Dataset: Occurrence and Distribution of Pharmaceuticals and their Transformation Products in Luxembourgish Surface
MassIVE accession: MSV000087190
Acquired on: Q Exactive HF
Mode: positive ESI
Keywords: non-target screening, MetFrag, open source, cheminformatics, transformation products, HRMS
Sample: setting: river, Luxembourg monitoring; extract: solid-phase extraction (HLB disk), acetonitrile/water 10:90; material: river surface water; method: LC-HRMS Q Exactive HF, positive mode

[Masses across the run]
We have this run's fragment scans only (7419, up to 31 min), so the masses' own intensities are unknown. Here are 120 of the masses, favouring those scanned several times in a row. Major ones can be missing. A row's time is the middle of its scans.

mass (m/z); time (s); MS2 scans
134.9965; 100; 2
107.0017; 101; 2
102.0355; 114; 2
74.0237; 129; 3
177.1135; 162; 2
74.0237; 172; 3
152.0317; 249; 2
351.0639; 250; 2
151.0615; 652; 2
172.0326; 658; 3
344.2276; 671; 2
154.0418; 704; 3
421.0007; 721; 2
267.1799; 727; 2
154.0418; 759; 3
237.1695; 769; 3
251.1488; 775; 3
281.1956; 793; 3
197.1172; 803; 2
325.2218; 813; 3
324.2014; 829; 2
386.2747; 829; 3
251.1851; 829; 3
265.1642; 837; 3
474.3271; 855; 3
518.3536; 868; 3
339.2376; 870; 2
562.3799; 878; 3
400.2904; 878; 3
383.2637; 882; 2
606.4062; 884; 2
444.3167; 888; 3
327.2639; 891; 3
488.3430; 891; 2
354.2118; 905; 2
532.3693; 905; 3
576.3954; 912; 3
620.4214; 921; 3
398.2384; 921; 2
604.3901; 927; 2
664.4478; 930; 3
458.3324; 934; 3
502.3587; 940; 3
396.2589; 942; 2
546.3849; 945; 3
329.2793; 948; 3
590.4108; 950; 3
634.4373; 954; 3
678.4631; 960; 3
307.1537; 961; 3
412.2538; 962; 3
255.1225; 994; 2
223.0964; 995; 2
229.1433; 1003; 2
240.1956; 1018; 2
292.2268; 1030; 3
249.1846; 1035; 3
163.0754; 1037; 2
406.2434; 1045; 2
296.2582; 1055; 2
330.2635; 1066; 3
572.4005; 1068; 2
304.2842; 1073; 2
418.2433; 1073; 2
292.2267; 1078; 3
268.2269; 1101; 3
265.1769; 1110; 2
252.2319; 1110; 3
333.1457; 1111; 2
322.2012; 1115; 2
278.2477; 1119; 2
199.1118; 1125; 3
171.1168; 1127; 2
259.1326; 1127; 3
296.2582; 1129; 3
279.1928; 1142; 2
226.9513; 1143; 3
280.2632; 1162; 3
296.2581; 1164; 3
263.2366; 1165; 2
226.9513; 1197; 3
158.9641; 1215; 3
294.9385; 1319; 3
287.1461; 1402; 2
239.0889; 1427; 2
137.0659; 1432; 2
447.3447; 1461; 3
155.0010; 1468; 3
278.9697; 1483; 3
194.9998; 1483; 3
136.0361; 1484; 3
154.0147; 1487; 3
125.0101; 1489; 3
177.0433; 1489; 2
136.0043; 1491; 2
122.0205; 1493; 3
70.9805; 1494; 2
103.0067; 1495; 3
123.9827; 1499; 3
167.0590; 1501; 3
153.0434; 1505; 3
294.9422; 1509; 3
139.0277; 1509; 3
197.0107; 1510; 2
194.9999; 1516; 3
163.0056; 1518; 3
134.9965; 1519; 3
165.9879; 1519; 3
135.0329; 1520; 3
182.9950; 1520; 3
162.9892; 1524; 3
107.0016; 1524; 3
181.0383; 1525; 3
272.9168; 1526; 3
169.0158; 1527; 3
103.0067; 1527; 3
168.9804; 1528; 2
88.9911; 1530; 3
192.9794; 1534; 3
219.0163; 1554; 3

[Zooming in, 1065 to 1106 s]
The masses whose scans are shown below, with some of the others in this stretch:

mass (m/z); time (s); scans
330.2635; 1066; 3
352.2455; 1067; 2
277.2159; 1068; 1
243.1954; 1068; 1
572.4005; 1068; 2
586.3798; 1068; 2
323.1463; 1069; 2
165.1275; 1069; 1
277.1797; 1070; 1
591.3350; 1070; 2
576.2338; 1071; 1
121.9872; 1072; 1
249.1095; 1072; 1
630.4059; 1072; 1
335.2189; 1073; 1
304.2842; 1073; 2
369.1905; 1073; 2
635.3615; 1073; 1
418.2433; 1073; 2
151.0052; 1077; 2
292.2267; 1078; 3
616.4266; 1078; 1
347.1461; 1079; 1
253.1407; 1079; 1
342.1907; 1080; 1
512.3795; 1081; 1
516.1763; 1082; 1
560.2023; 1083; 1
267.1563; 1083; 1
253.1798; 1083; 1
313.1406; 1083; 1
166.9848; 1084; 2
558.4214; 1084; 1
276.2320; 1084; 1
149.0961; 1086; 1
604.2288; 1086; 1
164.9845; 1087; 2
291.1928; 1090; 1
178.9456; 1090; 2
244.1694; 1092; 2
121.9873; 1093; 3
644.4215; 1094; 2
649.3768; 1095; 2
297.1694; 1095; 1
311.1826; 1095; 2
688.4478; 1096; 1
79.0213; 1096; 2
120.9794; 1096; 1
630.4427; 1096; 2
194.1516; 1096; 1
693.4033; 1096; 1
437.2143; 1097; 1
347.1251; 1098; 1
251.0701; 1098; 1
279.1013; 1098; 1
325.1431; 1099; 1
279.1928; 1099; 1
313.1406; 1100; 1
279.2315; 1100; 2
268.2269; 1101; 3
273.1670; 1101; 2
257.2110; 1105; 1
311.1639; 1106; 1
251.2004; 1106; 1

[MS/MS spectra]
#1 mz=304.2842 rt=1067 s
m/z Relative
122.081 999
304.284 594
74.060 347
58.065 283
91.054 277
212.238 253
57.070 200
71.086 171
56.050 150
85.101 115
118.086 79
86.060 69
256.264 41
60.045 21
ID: Tentatively N,N-bis(2-hydroxyethyl)tridecan-1-amine oxide, CCCCCCCCCCCCC[N+]([O-])(CCO)CCO or a related isomer (C17H37NO3, [M+H]+).
Peaks:
- 304.284 precursor
- 256.264 C16H34NO+ (CH4O2 lost)
- 212.238 C14H30N+ (C3H8O3 lost)
- 122.081 C4H12NO3+ (C13H26 lost)
- 118.086 C5H12NO2+ (C12H26O lost)
- 91.054 C7H7+
- 86.060 C4H8NO+
- 85.101 C6H13+
- 74.060 C3H8NO+
- 71.086 C5H11+
- 58.065 C3H8N+
- 57.070 C4H9+
- 56.050 C3H6N+

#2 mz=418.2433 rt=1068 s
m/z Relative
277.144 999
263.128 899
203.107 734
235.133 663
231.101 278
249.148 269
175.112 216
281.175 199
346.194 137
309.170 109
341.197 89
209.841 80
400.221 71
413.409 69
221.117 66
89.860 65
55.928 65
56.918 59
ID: Ion formula probably C20H36NO8+. The call may need more than this one scan. Some main peaks are unassigned, so the spectrum may be mixed.

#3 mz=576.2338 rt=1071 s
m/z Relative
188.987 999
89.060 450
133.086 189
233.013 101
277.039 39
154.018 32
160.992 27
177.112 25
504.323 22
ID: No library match. Candidate ion formulas, none certain: C22H44NO12P2+ 0.10. Fragments with one fitting formula: 89.060 C4H9O2+. Often a marker: 89.060 (polyethylene glycol unit); isomers are possible.

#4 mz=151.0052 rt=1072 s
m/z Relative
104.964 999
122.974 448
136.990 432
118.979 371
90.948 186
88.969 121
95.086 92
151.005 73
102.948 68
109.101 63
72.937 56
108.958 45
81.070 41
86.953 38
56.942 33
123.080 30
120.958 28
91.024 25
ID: Likely inorganic or metal-containing ion.

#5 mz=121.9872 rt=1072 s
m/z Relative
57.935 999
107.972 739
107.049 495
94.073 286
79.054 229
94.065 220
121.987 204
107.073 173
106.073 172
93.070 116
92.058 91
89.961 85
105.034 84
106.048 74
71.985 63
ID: Likely inorganic or metal-containing ion. This scan alone may not settle the call.

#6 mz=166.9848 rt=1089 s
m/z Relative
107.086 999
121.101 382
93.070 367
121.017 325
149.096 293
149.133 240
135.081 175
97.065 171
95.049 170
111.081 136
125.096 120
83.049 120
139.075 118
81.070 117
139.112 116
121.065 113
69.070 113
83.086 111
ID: Likely inorganic or metal-containing ion. This scan alone may not settle the call.

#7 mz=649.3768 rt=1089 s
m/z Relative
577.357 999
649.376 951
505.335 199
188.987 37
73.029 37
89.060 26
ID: C30H58NaO13+; most likely C30H58O13 as [M+Na]+. No structure assigned. Likely class: Carboxylic acids and derivatives.
Ranked candidates for C30H58O13 [M+Na]+:
- CCCCCCCCC(=O)OCCOCCOCCOCCOCCOCCOCCOCCOCCOCCC(=O)O, p=0.12
- other, p=0.88

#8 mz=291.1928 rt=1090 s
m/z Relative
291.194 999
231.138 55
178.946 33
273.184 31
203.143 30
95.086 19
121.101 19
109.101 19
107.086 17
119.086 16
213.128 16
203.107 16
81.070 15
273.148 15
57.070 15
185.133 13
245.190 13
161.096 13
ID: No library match. No confident formula. Fragments with one fitting formula: 121.101 C9H13+, 109.101 C8H13+, 107.086 C8H11+, 95.086 C7H11+, 81.070 C6H9+, 57.070 C4H9+.

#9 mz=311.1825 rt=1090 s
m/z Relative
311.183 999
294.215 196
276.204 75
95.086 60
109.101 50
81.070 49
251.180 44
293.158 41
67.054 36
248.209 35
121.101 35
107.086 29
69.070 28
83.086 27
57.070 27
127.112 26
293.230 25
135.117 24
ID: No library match. No confident formula. Fragments with one fitting formula: 135.117 C10H15+, 121.101 C9H13+, 109.101 C8H13+, 107.086 C8H11+, 95.086 C7H11+, 83.086 C6H11+, 81.070 C6H9+, 69.070 C5H9+, 67.054 C5H7+, 57.070 C4H9+.

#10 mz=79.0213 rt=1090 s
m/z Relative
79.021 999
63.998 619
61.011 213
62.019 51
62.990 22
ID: Dimethyl sulfoxide, C[S+](C)[O-]; C2H6OS, [M+H]+. No standard was run.
Peaks:
- 79.021 precursor
- 61.011 C2H5S+ (H2O lost)
Ranked candidates for C2H6OS [M+H]+:
- Dimethyl sulfoxide, C[S+](C)[O-], p=0.90
- other, p=0.10

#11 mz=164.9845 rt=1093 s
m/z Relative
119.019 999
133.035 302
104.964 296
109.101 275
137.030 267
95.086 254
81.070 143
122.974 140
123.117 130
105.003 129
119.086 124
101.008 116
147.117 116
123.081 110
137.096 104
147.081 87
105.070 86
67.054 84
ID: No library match. No confident formula. Precursor loses C2H2O to 122.974, C2H4O2 to 104.964.

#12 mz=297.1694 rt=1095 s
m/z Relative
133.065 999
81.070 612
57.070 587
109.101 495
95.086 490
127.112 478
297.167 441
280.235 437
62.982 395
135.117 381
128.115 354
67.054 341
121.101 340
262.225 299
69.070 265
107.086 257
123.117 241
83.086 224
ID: Ion formula probably C14H26NaO5+. The call may need more than this one scan.
Peaks:
- 297.167 precursor
- 135.117 C10H15+
- 133.065 C9H9O+
- 127.112 C8H15O+ (C6H11NaO4 lost)
- 123.117 C9H15+ (C5H11NaO5 lost)
- 121.101 C9H13+
- 109.101 C8H13+ (C6H13NaO5 lost)
- 107.086 C8H11+
- 95.086 C7H11+
- 83.086 C6H11+
- 81.070 C6H9+
- 69.070 C5H9+
- 67.054 C5H7+
- 57.070 C4H9+

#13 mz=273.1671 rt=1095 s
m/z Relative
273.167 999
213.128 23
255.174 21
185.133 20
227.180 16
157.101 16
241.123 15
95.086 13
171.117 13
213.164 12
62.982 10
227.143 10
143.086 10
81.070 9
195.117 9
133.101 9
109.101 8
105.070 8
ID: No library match. No confident formula. Fragments with one fitting formula: 171.117 C13H15+, 157.101 C12H13+, 143.086 C11H11+, 133.101 C10H13+, 109.101 C8H13+, 105.070 C8H9+, 95.086 C7H11+, 81.070 C6H9+.

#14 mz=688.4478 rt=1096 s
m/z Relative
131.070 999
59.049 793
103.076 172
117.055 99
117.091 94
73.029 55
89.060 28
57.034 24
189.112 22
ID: C32H66NO14+; most likely C32H62O14 as [M+NH4]+. No structure assigned. Likely class: Carboxylic acids and derivatives.
Peaks:
- 131.070 C6H11O3+
- 117.091 C6H13O2+
- 117.055 C5H9O3+
- 103.076 C5H11O2+
- 73.029 C3H5O2+
- 59.049 C3H7O+

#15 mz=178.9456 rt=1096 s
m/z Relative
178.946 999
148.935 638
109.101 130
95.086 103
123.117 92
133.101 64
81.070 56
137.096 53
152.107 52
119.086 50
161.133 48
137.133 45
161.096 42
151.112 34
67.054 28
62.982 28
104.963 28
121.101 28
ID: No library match. No confident formula. Precursor loses CH2O to 148.935.

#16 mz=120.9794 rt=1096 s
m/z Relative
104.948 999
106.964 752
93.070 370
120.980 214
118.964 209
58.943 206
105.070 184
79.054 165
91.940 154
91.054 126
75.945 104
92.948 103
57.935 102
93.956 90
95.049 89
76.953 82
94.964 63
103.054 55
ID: Likely inorganic or metal-containing ion.

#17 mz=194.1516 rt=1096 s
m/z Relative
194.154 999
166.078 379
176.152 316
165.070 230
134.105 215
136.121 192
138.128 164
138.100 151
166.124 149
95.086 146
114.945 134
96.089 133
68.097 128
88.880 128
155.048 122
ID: Composition C10H21NNaO+; not identified further. This ion alone may not settle the call.

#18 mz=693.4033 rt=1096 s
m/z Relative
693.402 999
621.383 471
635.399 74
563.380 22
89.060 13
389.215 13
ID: Elutes with scan 14, and the two masses fit one molecule, C32H62O14, as [M+NH4]+ there and [M+Na]+ here. The ion is then C32H62NaO14+.
Ranked candidates for C32H62O14 [M+Na]+:
- CCCCCCCCC(=O)OCCOCCOCCOCCOCCOCCOCCOCCOCCOCCOCCC(=O)O, p=0.39
- CCCCCCCCCC(=O)OCCOCCOCCOCCOCCOCCOCCOCCOCCOCCOCC(=O)O, p=0.04
- other, p=0.57

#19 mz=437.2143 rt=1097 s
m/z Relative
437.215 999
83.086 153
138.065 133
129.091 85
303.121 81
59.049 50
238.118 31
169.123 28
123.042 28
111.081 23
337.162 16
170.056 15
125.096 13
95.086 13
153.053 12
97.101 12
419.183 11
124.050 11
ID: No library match. No confident formula. Fragments with one fitting formula: 170.056 C6H8N3O3+, 97.101 C7H13+, 95.086 C7H11+, 83.086 C6H11+, 59.049 C3H7O+.

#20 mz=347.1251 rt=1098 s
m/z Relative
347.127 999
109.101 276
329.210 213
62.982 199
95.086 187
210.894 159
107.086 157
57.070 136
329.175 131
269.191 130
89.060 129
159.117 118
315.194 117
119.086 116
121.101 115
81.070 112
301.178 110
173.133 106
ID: Ion formula probably C20H20NaO4+. This ion alone may not settle the call.

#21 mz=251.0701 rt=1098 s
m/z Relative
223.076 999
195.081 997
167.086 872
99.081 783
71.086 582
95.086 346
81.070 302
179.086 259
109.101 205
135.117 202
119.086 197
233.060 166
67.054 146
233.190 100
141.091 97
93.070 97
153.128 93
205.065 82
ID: C16H11O3+; most likely C16H10O3 as [M+H]+. No structure assigned.
Peaks:
- 233.060 C16H9O2+ (H2O lost)
- 223.076 C15H11O2+ (CO lost)
- 205.065 C15H9O+ (CH2O2 lost)
- 195.081 C14H11O+ (C2O2 lost)
- 179.086 C14H11+ (C2O3 lost)
- 167.086 C13H11+ (C3O3 lost)

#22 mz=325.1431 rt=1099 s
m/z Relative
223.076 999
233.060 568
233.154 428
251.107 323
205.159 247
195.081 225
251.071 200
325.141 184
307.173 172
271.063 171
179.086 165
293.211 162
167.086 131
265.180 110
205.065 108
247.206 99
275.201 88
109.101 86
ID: C20H21O4+; most likely C20H20O4 as [M+H]+. No structure assigned.
Peaks:
- 325.141 precursor
- 251.107 C17H15O2+ (C3H6O2 lost)
- 251.071 C16H11O3+ (C4H10O lost)
- 223.076 C15H11O2+ (C5H10O2 lost)
- 205.065 C15H9O+ (C5H12O3 lost)
- 195.081 C14H11O+ (C6H10O3 lost)
- 179.086 C14H11+ (C6H10O4 lost)
- 167.086 C13H11+ (C7H10O4 lost)
- 109.101 C8H13+

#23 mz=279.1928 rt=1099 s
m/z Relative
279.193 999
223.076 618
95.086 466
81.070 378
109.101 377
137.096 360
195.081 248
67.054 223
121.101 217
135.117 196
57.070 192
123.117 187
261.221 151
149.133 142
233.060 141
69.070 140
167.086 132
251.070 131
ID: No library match. No confident formula. Fragments with one fitting formula: 123.117 C9H15+, 109.101 C8H13+, 95.086 C7H11+, 81.070 C6H9+, 69.070 C5H9+, 67.054 C5H7+, 57.070 C4H9+.

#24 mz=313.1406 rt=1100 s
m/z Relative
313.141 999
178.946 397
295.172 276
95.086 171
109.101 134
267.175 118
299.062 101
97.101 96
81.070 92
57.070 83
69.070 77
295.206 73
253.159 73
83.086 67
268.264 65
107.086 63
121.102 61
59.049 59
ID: Composition C17H22NaO4+; not identified further. This ion alone may not settle the call.
Peaks:
- 313.141 precursor
- 121.102 C9H13+ (C8H9NaO4 lost)
- 109.101 C8H13+
- 107.086 C8H11+
- 97.101 C7H13+
- 95.086 C7H11+
- 83.086 C6H11+
- 81.070 C6H9+
- 69.070 C5H9+
- 59.049 C3H7O+
- 57.070 C4H9+

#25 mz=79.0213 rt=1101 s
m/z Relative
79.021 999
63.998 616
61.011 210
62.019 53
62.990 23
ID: Dimethyl sulfoxide, C[S+](C)[O-]; C2H6OS, [M+H]+. No standard was run.
Peaks:
- 79.021 precursor
- 61.011 C2H5S+ (H2O lost)
Ranked candidates for C2H6OS [M+H]+:
- Dimethyl sulfoxide, C[S+](C)[O-], p=0.90
- other, p=0.10

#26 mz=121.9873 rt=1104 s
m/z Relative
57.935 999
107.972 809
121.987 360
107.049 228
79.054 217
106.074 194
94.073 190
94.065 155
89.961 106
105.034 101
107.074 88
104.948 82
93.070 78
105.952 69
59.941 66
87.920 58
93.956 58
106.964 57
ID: Likely inorganic or metal-containing ion. This scan alone may not settle the call.

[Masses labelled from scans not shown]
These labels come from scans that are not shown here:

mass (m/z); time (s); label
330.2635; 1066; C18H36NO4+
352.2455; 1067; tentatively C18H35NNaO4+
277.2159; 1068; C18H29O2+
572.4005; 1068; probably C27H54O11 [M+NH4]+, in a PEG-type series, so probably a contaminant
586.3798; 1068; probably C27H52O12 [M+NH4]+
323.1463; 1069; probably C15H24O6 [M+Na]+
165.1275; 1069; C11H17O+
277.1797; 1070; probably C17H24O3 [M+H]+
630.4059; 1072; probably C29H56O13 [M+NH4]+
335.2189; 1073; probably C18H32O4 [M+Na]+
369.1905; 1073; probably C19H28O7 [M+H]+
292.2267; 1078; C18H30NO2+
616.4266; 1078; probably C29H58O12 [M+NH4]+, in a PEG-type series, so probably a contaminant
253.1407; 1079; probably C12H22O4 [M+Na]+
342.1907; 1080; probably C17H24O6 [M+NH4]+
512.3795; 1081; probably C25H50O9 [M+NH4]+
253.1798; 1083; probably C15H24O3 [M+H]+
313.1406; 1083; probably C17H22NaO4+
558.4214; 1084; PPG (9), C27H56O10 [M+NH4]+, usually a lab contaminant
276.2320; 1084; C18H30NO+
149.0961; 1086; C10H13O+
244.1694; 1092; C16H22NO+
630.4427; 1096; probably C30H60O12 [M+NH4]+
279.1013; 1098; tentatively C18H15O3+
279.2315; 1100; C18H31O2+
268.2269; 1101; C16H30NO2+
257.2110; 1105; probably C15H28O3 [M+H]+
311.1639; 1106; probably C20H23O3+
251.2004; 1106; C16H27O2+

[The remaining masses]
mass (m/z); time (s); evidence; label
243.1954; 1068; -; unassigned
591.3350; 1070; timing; probably [M+Na]+ of the molecule that gives 586.3798 (C27H52O12)
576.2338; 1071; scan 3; unassigned
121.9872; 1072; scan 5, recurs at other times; probably an inorganic or metal-containing ion (perhaps background, or a peak's tail)
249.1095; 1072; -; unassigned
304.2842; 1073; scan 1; tentatively N,N-bis(2-hydroxyethyl)tridecan-1-amine oxide or an isomer, C17H37NO3 [M+H]+, usually a lab contaminant
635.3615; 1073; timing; probably [M+Na]+ of the molecule that gives 630.4059 (C29H56O13)
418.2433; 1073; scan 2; tentatively C20H36NO8+ (the spectrum may be mixed)
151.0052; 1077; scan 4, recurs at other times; probably an inorganic or metal-containing ion (perhaps background, or a peak's tail)
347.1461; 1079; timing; probably [M+Na]+ of the molecule that gives 342.1907 (C17H24O6)
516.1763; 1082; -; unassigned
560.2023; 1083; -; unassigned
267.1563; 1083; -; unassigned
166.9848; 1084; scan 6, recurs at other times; probably an inorganic or metal-containing ion (perhaps background, or a peak's tail)
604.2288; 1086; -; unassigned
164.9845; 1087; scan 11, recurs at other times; unassigned (perhaps background, or a peak's tail)
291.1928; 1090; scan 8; unassigned
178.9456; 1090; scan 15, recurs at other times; unassigned (perhaps background, or a peak's tail)
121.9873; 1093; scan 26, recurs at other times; probably an inorganic or metal-containing ion (perhaps background, or a peak's tail)
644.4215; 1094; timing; probably [M+NH4]+ of the molecule that gives 649.3768 (C30H58O13)
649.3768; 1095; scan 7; probably C30H58O13 [M+Na]+
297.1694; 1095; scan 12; tentatively C14H26NaO5+
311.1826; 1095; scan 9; unassigned
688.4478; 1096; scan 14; probably C32H62O14 [M+NH4]+
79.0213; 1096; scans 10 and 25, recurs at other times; Dimethyl sulfoxide, C2H6OS [M+H]+, usually a lab contaminant (perhaps background, or a peak's tail)
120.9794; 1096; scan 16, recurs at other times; probably an inorganic or metal-containing ion (perhaps background, or a peak's tail)
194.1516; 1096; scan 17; probably C10H21NNaO+
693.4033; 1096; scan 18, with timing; probably [M+Na]+ of the molecule that gives 688.4478 (C32H62O14)
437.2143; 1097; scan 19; unassigned
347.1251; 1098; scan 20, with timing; probably [M+Na]+ of the molecule that gives 325.1431 (C20H20O4)
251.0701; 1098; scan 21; probably C16H10O3 [M+H]+
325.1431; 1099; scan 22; probably C20H20O4 [M+H]+
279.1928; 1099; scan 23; unassigned
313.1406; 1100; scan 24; probably C17H22NaO4+
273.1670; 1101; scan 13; unassigned

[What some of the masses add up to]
- At 1068 s, 2 masses probably come from one molecule, C27H52O12: 586.3798 [M+NH4]+ and 591.3350 [M+Na]+.
- At 1072 s, 2 masses probably come from one molecule, C29H56O13: 630.4059 [M+NH4]+ and 635.3615 [M+Na]+.
- At 1080 s, 2 masses probably come from one molecule, C17H24O6: 342.1907 [M+NH4]+ and 347.1461 [M+Na]+.
- At 1095 s, 2 masses probably come from one molecule, C30H58O13: 649.3768 [M+Na]+ and 644.4215 [M+NH4]+.
- At 1096 s, 2 masses probably come from one molecule, C32H62O14: 688.4478 [M+NH4]+ and 693.4033 [M+Na]+.
- At 1099 s, 2 masses probably come from one molecule, C20H20O4: 325.1431 [M+H]+ and 347.1251 [M+Na]+.